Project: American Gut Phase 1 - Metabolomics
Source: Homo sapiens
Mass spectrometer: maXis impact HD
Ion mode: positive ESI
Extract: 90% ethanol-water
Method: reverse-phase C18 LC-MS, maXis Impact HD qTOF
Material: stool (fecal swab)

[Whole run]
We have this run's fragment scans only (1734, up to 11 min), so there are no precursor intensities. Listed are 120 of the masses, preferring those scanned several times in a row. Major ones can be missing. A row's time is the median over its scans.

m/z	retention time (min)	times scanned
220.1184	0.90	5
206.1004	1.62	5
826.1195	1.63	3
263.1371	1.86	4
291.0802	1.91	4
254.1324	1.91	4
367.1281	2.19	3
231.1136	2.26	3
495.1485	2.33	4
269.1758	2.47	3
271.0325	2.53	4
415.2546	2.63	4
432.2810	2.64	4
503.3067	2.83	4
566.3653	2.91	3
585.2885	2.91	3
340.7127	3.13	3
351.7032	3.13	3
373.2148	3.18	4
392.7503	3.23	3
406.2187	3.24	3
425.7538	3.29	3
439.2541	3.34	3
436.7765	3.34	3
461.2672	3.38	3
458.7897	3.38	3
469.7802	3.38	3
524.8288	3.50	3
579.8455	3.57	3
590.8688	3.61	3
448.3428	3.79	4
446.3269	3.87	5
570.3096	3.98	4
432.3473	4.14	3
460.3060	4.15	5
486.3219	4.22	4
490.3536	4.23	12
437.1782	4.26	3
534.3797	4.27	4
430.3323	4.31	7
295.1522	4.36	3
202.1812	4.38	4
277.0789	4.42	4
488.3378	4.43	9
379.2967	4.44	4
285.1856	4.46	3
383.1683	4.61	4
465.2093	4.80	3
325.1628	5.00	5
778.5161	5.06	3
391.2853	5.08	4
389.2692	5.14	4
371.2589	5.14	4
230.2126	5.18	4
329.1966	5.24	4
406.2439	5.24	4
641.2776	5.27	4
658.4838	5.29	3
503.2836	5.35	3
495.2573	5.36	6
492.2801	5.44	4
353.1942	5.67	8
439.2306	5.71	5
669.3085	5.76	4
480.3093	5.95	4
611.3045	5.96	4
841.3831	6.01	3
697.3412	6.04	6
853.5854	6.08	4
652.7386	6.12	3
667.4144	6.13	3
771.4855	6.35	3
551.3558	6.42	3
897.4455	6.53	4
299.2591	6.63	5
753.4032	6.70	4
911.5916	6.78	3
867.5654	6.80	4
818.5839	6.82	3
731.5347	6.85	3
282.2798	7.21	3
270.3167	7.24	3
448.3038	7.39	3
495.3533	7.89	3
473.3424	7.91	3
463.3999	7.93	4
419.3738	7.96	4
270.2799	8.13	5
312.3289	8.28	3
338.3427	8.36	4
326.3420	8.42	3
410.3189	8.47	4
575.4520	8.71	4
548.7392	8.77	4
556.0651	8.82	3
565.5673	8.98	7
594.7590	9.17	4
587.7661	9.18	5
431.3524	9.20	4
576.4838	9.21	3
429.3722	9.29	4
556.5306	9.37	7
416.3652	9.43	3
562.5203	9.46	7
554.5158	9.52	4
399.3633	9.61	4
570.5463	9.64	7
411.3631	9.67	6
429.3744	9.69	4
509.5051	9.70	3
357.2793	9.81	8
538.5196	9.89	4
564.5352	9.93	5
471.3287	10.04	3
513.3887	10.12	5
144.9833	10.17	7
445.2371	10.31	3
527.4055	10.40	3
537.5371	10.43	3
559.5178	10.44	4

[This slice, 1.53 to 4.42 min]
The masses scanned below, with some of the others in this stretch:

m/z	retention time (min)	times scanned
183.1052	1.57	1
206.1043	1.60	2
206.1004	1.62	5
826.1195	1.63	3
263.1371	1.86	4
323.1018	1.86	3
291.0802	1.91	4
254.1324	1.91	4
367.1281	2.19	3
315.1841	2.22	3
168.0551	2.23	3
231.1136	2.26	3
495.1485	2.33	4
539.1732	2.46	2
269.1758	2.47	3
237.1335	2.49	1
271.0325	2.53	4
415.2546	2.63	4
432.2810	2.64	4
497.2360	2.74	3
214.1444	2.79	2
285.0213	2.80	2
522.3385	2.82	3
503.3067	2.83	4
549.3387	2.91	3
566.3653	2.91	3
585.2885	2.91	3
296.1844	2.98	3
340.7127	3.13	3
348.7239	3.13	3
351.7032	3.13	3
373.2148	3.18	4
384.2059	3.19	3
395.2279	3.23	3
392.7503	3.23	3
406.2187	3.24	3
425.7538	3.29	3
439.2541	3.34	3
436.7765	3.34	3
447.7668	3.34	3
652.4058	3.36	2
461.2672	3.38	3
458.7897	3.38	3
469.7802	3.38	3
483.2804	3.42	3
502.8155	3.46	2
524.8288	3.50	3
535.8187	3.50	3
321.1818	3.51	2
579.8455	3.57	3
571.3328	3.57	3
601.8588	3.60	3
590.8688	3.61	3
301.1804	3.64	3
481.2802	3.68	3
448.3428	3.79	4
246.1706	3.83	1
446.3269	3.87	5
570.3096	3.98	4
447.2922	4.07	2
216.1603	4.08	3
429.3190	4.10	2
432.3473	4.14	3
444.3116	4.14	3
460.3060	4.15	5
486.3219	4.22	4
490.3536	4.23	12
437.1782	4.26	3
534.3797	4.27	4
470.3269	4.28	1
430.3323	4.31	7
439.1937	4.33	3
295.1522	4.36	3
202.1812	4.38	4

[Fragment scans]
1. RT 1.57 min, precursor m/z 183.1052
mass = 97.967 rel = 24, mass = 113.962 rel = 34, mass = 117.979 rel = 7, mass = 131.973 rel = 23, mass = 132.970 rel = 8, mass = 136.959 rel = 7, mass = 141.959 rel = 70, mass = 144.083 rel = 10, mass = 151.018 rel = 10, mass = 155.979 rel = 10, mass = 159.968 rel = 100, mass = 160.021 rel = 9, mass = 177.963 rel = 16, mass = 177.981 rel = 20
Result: Likely inorganic or metal-containing ion. (p = 0.80)

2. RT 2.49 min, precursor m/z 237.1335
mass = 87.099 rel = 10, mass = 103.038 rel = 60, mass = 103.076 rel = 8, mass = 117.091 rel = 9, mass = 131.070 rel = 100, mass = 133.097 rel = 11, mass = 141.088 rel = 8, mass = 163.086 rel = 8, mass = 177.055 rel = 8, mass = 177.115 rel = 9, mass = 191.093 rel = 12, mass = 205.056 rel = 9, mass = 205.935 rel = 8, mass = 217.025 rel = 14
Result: Ion C10H21O6+, likely [M+H]+ of C10H20O6; structure open.

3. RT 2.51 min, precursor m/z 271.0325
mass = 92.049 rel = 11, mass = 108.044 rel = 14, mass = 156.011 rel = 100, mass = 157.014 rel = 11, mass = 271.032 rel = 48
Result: Assigned product ions: 156.011 C6H6NO2S+, 108.044 C6H6NO+, 92.049 C6H6N+. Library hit: sulfamethizole; C9H10N4O2S2; [M+H]+; Cc1nnc(NS(=O)(=O)c2ccc(N)cc2)s1. Compound class: Benzenoids > Benzene and substituted derivatives.

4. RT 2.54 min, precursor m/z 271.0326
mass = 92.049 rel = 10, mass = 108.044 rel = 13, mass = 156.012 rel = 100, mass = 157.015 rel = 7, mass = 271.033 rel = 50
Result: Fragments: 156.012 C6H6NO2S+, 108.044 C6H6NO+, 92.049 C6H6N+. sulfamethizole, C9H10N4O2S2, [M+H]+, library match (level 2). SMILES Cc1nnc(NS(=O)(=O)c2ccc(N)cc2)s1

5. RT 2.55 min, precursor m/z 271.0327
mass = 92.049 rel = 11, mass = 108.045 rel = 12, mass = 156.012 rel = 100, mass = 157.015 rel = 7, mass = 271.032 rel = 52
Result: Assigned ions: 156.012 C6H6NO2S+, 108.045 C6H6NO+, 92.049 C6H6N+. [M+H]+, C9H10N4O2S2, Cc1nnc(NS(=O)(=O)c2ccc(N)cc2)s1, sulfamethizole [level 2]

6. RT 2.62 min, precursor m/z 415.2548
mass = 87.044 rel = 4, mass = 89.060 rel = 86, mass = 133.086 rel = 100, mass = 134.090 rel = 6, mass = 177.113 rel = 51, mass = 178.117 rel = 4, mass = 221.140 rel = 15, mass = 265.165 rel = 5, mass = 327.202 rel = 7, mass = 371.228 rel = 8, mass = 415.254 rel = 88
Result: Assigned ions: 371.228 C16H35O9+, 221.140 C10H21O5+, 177.113 C8H17O4+, 89.060 C4H9O2+. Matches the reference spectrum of Nonaethylene glycol. Formula C18H38O10, ion [M+H]+, structure OCCOCCOCCOCCOCCOCCOCCOCCOCCO.

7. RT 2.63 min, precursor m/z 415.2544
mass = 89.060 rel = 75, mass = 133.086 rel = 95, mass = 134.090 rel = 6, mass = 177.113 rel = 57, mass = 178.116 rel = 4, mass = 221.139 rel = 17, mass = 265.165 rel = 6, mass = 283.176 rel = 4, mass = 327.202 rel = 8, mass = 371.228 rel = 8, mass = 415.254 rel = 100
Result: Assigned ions: 221.139 C10H21O5+, 177.113 C8H17O4+, 89.060 C4H9O2+. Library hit: Nonaethylene glycol; C18H38O10; [M+H]+; OCCOCCOCCOCCOCCOCCOCCOCCOCCO.

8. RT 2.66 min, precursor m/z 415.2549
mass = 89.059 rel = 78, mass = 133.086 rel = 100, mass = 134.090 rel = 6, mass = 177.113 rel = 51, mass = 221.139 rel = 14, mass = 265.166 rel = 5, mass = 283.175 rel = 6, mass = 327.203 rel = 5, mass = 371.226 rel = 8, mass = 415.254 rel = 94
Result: Peaks explained: 283.175 C12H27O7+, 221.139 C10H21O5+, 177.113 C8H17O4+, 89.059 C4H9O2+. [M+H]+ of Nonaethylene glycol (C18H38O10); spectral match. OCCOCCOCCOCCOCCOCCOCCOCCOCCO

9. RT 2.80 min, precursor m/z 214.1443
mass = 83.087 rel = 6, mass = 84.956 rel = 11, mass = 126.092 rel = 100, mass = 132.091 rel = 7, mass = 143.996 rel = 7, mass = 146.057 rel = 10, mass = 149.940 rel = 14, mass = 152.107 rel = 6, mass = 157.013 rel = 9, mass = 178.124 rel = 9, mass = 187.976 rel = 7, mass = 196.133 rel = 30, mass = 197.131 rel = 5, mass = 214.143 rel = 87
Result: Assigned product ions: 178.124 C11H16NO+, 152.107 C9H14NO+, 126.092 C7H12NO+. The ion is C11H20NO3+. (p = 0.96)

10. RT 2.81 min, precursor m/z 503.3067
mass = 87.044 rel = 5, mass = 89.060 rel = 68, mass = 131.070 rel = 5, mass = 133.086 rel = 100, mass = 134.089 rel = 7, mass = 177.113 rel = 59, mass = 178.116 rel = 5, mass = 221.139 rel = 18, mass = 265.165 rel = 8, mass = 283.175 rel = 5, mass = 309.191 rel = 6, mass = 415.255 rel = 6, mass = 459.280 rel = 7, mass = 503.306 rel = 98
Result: Assigned product ions: 265.165 C12H25O6+, 221.139 C10H21O5+, 177.113 C8H17O4+, 131.070 C6H11O3+, 89.060 C4H9O2+, 87.044 C4H7O2+. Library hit: undecaethylene glycol; C22H46O12; [M+H]+; OCCOCCOCCOCCOCCOCCOCCOCCOCCOCCOCCO. Belongs to Organic oxygen compounds / Organooxygen compounds.

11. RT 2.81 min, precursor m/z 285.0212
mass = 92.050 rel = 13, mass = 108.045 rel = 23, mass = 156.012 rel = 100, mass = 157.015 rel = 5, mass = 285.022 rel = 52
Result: Fragments: 156.012 C6H6NO2S+, 108.045 C6H6NO+, 92.050 C6H6N+. C10H9ClN4O2S, seen as [M+H]+; assigned to Sulfachloropyridazine, Nc1ccc(S(=O)(=O)Nc2ccc(Cl)nn2)cc1. (p = 0.91). Class: Benzene and substituted derivatives.
Ranked candidates for C10H9ClN4O2S [M+H]+:
- 91% Sulfachloropyridazine, Nc1ccc(S(=O)(=O)Nc2ccc(Cl)nn2)cc1
- 4% Sulfaclozine, Nc1ccc(S(=O)(=O)Nc2cncc(Cl)n2)cc1
- 5% not listed

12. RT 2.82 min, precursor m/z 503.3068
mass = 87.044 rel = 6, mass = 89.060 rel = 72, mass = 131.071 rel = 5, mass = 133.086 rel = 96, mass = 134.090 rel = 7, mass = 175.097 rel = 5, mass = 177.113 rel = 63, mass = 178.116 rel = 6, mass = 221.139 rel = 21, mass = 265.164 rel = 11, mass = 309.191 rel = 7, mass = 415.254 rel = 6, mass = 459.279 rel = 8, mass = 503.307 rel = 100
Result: Fragments: 221.139 C10H21O5+, 177.113 C8H17O4+, 89.060 C4H9O2+. [M+H]+, C22H46O12, OCCOCCOCCOCCOCCOCCOCCOCCOCCOCCOCCO, undecaethylene glycol [level 2]. Compound class: Organic oxygen compounds > Organooxygen compounds.

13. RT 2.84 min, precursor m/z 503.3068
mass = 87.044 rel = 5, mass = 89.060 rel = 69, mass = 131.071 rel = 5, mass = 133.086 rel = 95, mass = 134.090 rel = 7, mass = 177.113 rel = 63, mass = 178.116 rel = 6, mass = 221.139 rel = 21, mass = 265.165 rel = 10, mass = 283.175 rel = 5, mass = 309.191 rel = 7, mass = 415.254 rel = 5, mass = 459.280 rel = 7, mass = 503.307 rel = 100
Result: Peaks explained: 221.139 C10H21O5+, 177.113 C8H17O4+, 89.060 C4H9O2+. Neutral formula C22H46O12 ([M+H]+); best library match undecaethylene glycol, SMILES OCCOCCOCCOCCOCCOCCOCCOCCOCCOCCOCCO.

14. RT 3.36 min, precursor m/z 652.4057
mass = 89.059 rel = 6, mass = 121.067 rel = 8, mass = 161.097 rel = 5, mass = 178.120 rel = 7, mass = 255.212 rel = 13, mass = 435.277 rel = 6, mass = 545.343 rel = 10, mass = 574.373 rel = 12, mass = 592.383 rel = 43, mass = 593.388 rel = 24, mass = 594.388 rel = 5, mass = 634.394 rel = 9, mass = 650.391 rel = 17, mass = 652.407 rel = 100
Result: Tentative composition C35H58NO10+. A better scan would help confirm this.

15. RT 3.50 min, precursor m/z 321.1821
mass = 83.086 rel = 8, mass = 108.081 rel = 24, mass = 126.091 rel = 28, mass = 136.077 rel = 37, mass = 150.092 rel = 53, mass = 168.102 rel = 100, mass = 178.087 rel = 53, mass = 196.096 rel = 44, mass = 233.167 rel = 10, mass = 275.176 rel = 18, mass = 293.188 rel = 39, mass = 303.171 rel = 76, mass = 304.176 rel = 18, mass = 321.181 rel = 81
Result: Fragment formulas: 303.171 C17H23N2O3+, 168.102 C9H14NO2+, 150.092 C9H12NO+. Ion C17H25N2O4+, likely [M+H]+ of C17H24N2O4; structure open. (p = 0.90)

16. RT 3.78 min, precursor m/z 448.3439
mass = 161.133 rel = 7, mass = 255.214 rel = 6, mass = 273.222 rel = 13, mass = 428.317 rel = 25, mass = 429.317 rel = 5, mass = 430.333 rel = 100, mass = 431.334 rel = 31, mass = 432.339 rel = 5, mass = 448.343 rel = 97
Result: Fragment formulas: 430.333 C27H44NO3+, 273.222 C19H29O+, 161.133 C12H17+. The ion is C27H46NO4+. (p = 1.00) Class: Steroids and steroid derivatives.

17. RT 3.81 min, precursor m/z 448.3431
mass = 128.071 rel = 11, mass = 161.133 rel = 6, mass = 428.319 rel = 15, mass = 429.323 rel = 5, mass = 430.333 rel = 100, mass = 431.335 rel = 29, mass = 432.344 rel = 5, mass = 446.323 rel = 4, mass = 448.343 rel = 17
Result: Assigned ions: 430.333 C27H44NO3+, 161.133 C12H17+, 128.071 C6H10NO2+. The ion is C27H46NO4+. (p = 1.00) Class: Steroids and steroid derivatives.

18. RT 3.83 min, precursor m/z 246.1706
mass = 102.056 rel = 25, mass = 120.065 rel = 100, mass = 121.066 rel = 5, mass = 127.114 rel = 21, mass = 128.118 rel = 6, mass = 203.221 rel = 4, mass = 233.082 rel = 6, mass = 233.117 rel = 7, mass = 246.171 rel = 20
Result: Tentative composition C12H24NO4+. This ion alone may not settle the call. (p = 0.61)

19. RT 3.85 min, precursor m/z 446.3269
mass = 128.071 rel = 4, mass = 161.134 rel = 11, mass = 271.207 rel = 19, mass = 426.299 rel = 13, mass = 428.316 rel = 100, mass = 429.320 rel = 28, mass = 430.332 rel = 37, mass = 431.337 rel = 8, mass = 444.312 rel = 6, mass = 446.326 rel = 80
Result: Peaks explained: 428.316 C27H42NO3+, 271.207 C19H27O+, 128.071 C6H10NO2+. The ion is C27H44NO4+. (p = 1.00) Class: Steroids and steroid derivatives.

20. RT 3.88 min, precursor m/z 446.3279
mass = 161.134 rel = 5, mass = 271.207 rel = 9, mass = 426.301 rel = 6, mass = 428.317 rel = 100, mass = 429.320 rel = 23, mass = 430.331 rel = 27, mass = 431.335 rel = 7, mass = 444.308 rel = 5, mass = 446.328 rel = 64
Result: Fragments: 428.317 C27H42NO3+, 271.207 C19H27O+. The ion is C27H44NO4+. (p = 1.00)

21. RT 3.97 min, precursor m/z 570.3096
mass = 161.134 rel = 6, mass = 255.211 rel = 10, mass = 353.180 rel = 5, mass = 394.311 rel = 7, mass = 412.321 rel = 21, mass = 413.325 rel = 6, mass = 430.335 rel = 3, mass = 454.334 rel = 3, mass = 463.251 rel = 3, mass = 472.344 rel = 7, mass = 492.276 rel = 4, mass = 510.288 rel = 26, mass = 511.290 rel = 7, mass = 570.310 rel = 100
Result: Assigned ions: 510.288 C27H44NO6S+, 412.321 C27H42NO2+, 255.211 C19H27+. Ion C29H48NO8S+, likely [M+H]+ of C29H47NO8S; structure open. (p = 0.93)

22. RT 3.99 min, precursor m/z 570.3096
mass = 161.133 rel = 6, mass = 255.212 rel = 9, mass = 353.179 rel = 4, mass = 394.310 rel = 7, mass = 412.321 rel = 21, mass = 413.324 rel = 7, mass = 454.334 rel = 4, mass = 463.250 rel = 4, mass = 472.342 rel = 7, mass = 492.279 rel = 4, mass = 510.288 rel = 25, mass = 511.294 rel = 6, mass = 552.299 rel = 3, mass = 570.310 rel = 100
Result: Assigned product ions: 510.288 C27H44NO6S+, 412.321 C27H42NO2+, 255.212 C19H27+. Ion C29H48NO8S+, likely [M+H]+ of C29H47NO8S; structure open. (p = 0.94)

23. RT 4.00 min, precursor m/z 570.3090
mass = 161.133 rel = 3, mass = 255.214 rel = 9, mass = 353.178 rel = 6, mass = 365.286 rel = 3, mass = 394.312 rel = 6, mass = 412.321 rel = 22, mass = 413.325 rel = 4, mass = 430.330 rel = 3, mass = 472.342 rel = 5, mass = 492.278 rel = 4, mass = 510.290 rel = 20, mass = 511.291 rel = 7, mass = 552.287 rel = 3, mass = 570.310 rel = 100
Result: Ion C29H48NO8S+, likely [M+H]+ of C29H47NO8S; structure open. (p = 0.91) Class: Steroids and steroid derivatives.

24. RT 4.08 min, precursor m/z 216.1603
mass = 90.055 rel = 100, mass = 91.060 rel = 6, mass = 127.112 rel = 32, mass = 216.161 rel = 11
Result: Peaks explained: 127.112 C8H15O+, 90.055 C3H8NO2+. The ion is C11H22NO3+. (p = 0.96) Class: Carboxylic acids and derivatives.

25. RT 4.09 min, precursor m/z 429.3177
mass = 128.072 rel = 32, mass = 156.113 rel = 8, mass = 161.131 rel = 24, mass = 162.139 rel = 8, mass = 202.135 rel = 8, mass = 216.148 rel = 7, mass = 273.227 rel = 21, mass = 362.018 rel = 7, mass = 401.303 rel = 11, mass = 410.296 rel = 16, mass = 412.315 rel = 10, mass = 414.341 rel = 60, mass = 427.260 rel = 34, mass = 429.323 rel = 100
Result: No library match. No formula scored well. Small ions: 156.113 C7H14N3O+.

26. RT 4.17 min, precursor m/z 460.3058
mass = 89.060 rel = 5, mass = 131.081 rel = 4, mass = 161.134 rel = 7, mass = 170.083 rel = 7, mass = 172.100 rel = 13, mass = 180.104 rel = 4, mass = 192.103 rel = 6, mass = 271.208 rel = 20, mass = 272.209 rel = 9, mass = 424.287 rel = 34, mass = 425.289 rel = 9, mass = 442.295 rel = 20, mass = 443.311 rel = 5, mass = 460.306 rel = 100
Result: The ion is C27H42NO5+. A better scan would help confirm this.

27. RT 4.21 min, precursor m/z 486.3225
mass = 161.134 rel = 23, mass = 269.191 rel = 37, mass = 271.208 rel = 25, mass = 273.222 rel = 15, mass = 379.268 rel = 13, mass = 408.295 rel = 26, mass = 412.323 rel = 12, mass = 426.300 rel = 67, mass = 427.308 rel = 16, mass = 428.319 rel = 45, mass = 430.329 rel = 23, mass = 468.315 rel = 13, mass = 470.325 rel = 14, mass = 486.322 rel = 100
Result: Assigned ions: 428.319 C27H42NO3+, 426.300 C27H40NO3+, 273.222 C19H29O+, 269.191 C19H25O+. The ion is C29H44NO5+. (p = 0.95). Class: Steroids and steroid derivatives.
Ranked candidates for C29H43NO5 [M+H]+:
- 12% CC(=O)OC12CCC3C4CC=C5CC(O)CCC5(C)C4C(=O)C3C1(C)N1CC(C)CC(O)C1C2C
- 4% CC(=O)OC1CCC2(C)C(CCC3C2CC2(C#N)C(O)C4C(CC32)OC2(CCC(C)CO2)C4C)C1
- 3% CC(=O)OC1CCC2(C)C(=CCC3C2CCC2(C)C3CC(O)C2C(C)C(=O)OCC(C)CC#N)C1
- 81% not listed

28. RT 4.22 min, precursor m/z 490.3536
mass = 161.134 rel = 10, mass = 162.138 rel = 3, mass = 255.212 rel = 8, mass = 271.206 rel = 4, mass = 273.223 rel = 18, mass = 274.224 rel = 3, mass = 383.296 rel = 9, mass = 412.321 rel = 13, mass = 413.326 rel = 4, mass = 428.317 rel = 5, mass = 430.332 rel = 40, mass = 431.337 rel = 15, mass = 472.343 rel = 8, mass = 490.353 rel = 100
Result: Peaks explained: 430.332 C27H44NO3+, 412.321 C27H42NO2+, 383.296 C26H39O2+, 273.223 C19H29O+. Ion C29H48NO5+, likely [M+H]+ of C29H47NO5; structure open. (p = 0.93). Class: Steroids and steroid derivatives.
Ranked candidates for C29H47NO5 [M+H]+:
- 15% CC(=O)OC1CC(CO)CNC12OC1CC3C4CCC5CC(O)CCC5(C)C4CCC3(C)C1C2C (in silico)
- 3% CC(=O)OC1CCC2(C)C(CCC3C2CCC2(C)C3CC3OC4(NCC(CO)CC4O)C(C)C32)C1 (in silico)
- 82% not listed

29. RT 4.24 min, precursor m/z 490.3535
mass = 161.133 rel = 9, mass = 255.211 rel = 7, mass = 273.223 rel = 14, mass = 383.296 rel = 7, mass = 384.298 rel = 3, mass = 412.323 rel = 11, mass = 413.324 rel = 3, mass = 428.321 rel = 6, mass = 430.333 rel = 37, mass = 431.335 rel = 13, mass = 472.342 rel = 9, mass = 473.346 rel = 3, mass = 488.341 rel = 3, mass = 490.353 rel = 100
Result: Fragment formulas: 430.333 C27H44NO3+, 273.223 C19H29O+. Ion C29H48NO5+, likely [M+H]+ of C29H47NO5; structure open. (p = 0.93). Class: Steroids and steroid derivatives.
Ranked candidates for C29H47NO5 [M+H]+:
- 15% CC(=O)OC1CC(CO)CNC12OC1CC3C4CCC5CC(O)CCC5(C)C4CCC3(C)C1C2C (in silico)
- 3% CC(=O)OC1CCC2(C)C(CCC3C2CCC2(C)C3CC3OC4(NCC(CO)CC4O)C(C)C32)C1 (in silico)
- 82% not listed

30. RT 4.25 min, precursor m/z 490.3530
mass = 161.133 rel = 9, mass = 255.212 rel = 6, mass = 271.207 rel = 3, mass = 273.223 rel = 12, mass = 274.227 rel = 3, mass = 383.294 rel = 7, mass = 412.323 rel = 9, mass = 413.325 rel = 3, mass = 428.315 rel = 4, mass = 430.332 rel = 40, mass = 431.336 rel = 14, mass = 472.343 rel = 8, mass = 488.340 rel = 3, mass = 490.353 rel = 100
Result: Assigned product ions: 430.332 C27H44NO3+, 273.223 C19H29O+, 161.133 C12H17+. Ion C29H48NO5+, likely [M+H]+ of C29H47NO5; structure open. (p = 0.93). Class: Steroids and steroid derivatives.
Ranked candidates for C29H47NO5 [M+H]+:
- 15% CC(=O)OC1CC(CO)CNC12OC1CC3C4CCC5CC(O)CCC5(C)C4CCC3(C)C1C2C (in silico)
- 3% CC(=O)OC1CCC2(C)C(CCC3C2CCC2(C)C3CC3OC4(NCC(CO)CC4O)C(C)C32)C1 (in silico)
- 82% not listed

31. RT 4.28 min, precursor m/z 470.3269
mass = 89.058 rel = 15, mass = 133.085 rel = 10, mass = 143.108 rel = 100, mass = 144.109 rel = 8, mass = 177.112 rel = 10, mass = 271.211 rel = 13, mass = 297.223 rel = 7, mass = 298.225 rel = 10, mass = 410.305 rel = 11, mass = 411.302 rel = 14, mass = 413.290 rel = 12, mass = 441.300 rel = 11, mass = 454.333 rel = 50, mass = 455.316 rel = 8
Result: Assigned product ions: 441.300 C28H41O4+, 410.305 C27H40NO2+, 297.223 C21H29O+, 143.108 C8H15O2+. Tentative composition C29H44NO4+. (p = 0.59)

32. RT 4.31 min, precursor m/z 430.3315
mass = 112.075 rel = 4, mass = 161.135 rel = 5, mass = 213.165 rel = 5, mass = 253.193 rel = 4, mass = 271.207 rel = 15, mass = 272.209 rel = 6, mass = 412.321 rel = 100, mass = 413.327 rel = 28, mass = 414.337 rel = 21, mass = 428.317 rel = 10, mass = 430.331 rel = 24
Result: Fragments: 412.321 C27H42NO2+, 271.207 C19H27O+, 213.165 C16H21+, 112.075 C6H10NO+. The ion is C27H44NO3+. May be an in-source fragment. (p = 1.00)

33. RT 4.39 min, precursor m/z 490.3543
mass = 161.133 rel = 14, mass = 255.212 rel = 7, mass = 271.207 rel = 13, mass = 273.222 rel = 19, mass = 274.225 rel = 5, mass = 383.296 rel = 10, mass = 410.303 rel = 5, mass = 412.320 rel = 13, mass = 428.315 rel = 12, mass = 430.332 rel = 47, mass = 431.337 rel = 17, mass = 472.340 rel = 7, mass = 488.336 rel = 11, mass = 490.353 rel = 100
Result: Assigned ions: 430.332 C27H44NO3+, 273.222 C19H29O+. Ion C29H48NO5+, likely [M+H]+ of C29H47NO5; structure open. (p = 0.91). Class: Steroids and steroid derivatives.
Ranked candidates for C29H47NO5 [M+H]+:
- 15% CC(=O)OC1CC(CO)CNC12OC1CC3C4CCC5CC(O)CCC5(C)C4CCC3(C)C1C2C (in silico)
- 3% CC(=O)OC1CCC2(C)C(CCC3C2CCC2(C)C3CC3OC4(NCC(CO)CC4O)C(C)C32)C1 (in silico)
- 82% not listed

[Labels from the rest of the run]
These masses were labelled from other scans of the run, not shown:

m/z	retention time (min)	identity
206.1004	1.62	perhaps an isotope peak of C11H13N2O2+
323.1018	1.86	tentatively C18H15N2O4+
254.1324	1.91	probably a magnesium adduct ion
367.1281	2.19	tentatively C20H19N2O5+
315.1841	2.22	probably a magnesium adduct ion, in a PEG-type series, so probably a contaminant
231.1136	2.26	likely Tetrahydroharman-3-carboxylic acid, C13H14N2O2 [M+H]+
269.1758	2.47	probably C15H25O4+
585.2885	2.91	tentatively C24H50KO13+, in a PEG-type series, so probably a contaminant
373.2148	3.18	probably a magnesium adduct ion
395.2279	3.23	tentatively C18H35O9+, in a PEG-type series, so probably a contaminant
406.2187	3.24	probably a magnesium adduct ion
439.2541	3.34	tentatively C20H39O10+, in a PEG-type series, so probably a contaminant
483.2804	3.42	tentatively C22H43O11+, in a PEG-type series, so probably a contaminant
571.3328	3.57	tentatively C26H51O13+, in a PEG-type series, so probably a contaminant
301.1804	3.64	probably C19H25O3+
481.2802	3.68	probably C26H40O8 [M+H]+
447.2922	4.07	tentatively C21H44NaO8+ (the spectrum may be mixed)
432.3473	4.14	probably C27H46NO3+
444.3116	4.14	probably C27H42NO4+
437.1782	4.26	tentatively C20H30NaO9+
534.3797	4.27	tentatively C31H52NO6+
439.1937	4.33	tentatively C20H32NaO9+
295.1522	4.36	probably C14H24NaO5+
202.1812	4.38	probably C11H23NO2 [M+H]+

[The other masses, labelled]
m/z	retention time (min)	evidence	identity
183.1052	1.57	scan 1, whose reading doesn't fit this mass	unlabelled
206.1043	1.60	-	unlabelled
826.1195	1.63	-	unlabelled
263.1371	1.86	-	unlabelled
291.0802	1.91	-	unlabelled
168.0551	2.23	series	probably an ethoxylated polymer, one of a series 44.026 Da apart in neutral mass
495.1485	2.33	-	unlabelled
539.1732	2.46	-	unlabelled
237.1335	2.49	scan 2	probably C10H20O6 [M+H]+
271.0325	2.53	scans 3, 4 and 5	putatively sulfamethizole, C9H10N4O2S2 [M+H]+, often an added standard
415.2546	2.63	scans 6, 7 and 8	putatively Nonaethylene glycol, C18H38O10 [M+H]+, usually a lab contaminant
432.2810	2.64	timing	probably [M+NH4]+ of the molecule that gives 415.2546 (putatively Nonaethylene glycol), usually a lab contaminant
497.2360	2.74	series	probably an ethoxylated polymer, one of a series 44.026 Da apart in neutral mass
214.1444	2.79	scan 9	C11H20NO3+
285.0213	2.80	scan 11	Sulfachloropyridazine, C10H9ClN4O2S [M+H]+, often an added standard
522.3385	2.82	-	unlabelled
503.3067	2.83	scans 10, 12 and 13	putatively undecaethylene glycol, C22H46O12 [M+H]+, usually a lab contaminant
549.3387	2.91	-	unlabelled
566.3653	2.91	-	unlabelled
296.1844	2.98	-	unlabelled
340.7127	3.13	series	probably an ethoxylated polymer, one of a series 44.026 Da apart in neutral mass
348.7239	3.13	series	probably an ethoxylated polymer, one of a series 44.026 Da apart in neutral mass
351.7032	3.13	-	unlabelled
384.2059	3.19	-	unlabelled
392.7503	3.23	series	probably an ethoxylated polymer, one of a series 44.026 Da apart in neutral mass
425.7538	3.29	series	probably an ethoxylated polymer, one of a series 44.026 Da apart in neutral mass
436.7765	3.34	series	probably an ethoxylated polymer, one of a series 44.026 Da apart in neutral mass
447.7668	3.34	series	probably an ethoxylated polymer, one of a series 44.026 Da apart in neutral mass
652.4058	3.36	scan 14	tentatively C35H58NO10+
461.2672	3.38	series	probably an ethoxylated polymer, one of a series 44.026 Da apart in neutral mass
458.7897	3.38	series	probably an ethoxylated polymer, one of a series 44.026 Da apart in neutral mass
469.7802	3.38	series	probably an ethoxylated polymer, one of a series 44.026 Da apart in neutral mass
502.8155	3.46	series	probably an ethoxylated polymer, one of a series 44.026 Da apart in neutral mass
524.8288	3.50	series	probably an ethoxylated polymer, one of a series 44.026 Da apart in neutral mass
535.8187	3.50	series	probably an ethoxylated polymer, one of a series 44.026 Da apart in neutral mass
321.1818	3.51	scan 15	probably C17H24N2O4 [M+H]+
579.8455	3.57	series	probably an ethoxylated polymer, one of a series 44.026 Da apart in neutral mass
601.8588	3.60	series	probably an ethoxylated polymer, one of a series 44.026 Da apart in neutral mass
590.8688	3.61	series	probably an ethoxylated polymer, one of a series 44.026 Da apart in neutral mass
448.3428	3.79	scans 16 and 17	C27H46NO4+
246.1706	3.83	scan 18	tentatively C12H24NO4+
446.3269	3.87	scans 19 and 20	C27H44NO4+
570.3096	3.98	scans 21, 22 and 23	probably C29H47NO8S [M+H]+
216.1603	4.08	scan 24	C11H22NO3+
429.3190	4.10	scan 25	unlabelled
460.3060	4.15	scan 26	probably C27H42NO5+
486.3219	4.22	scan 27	C29H44NO5+
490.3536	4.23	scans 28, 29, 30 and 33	probably C29H47NO5 [M+H]+
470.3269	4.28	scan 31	tentatively C29H44NO4+
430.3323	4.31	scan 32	C27H44NO3+

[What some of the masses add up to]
- At 2.63 min, 2 masses probably come from one molecule, putatively Nonaethylene glycol (C18H38O10), usually a lab contaminant: 415.2546 [M+H]+ and 432.2810 [M+NH4]+.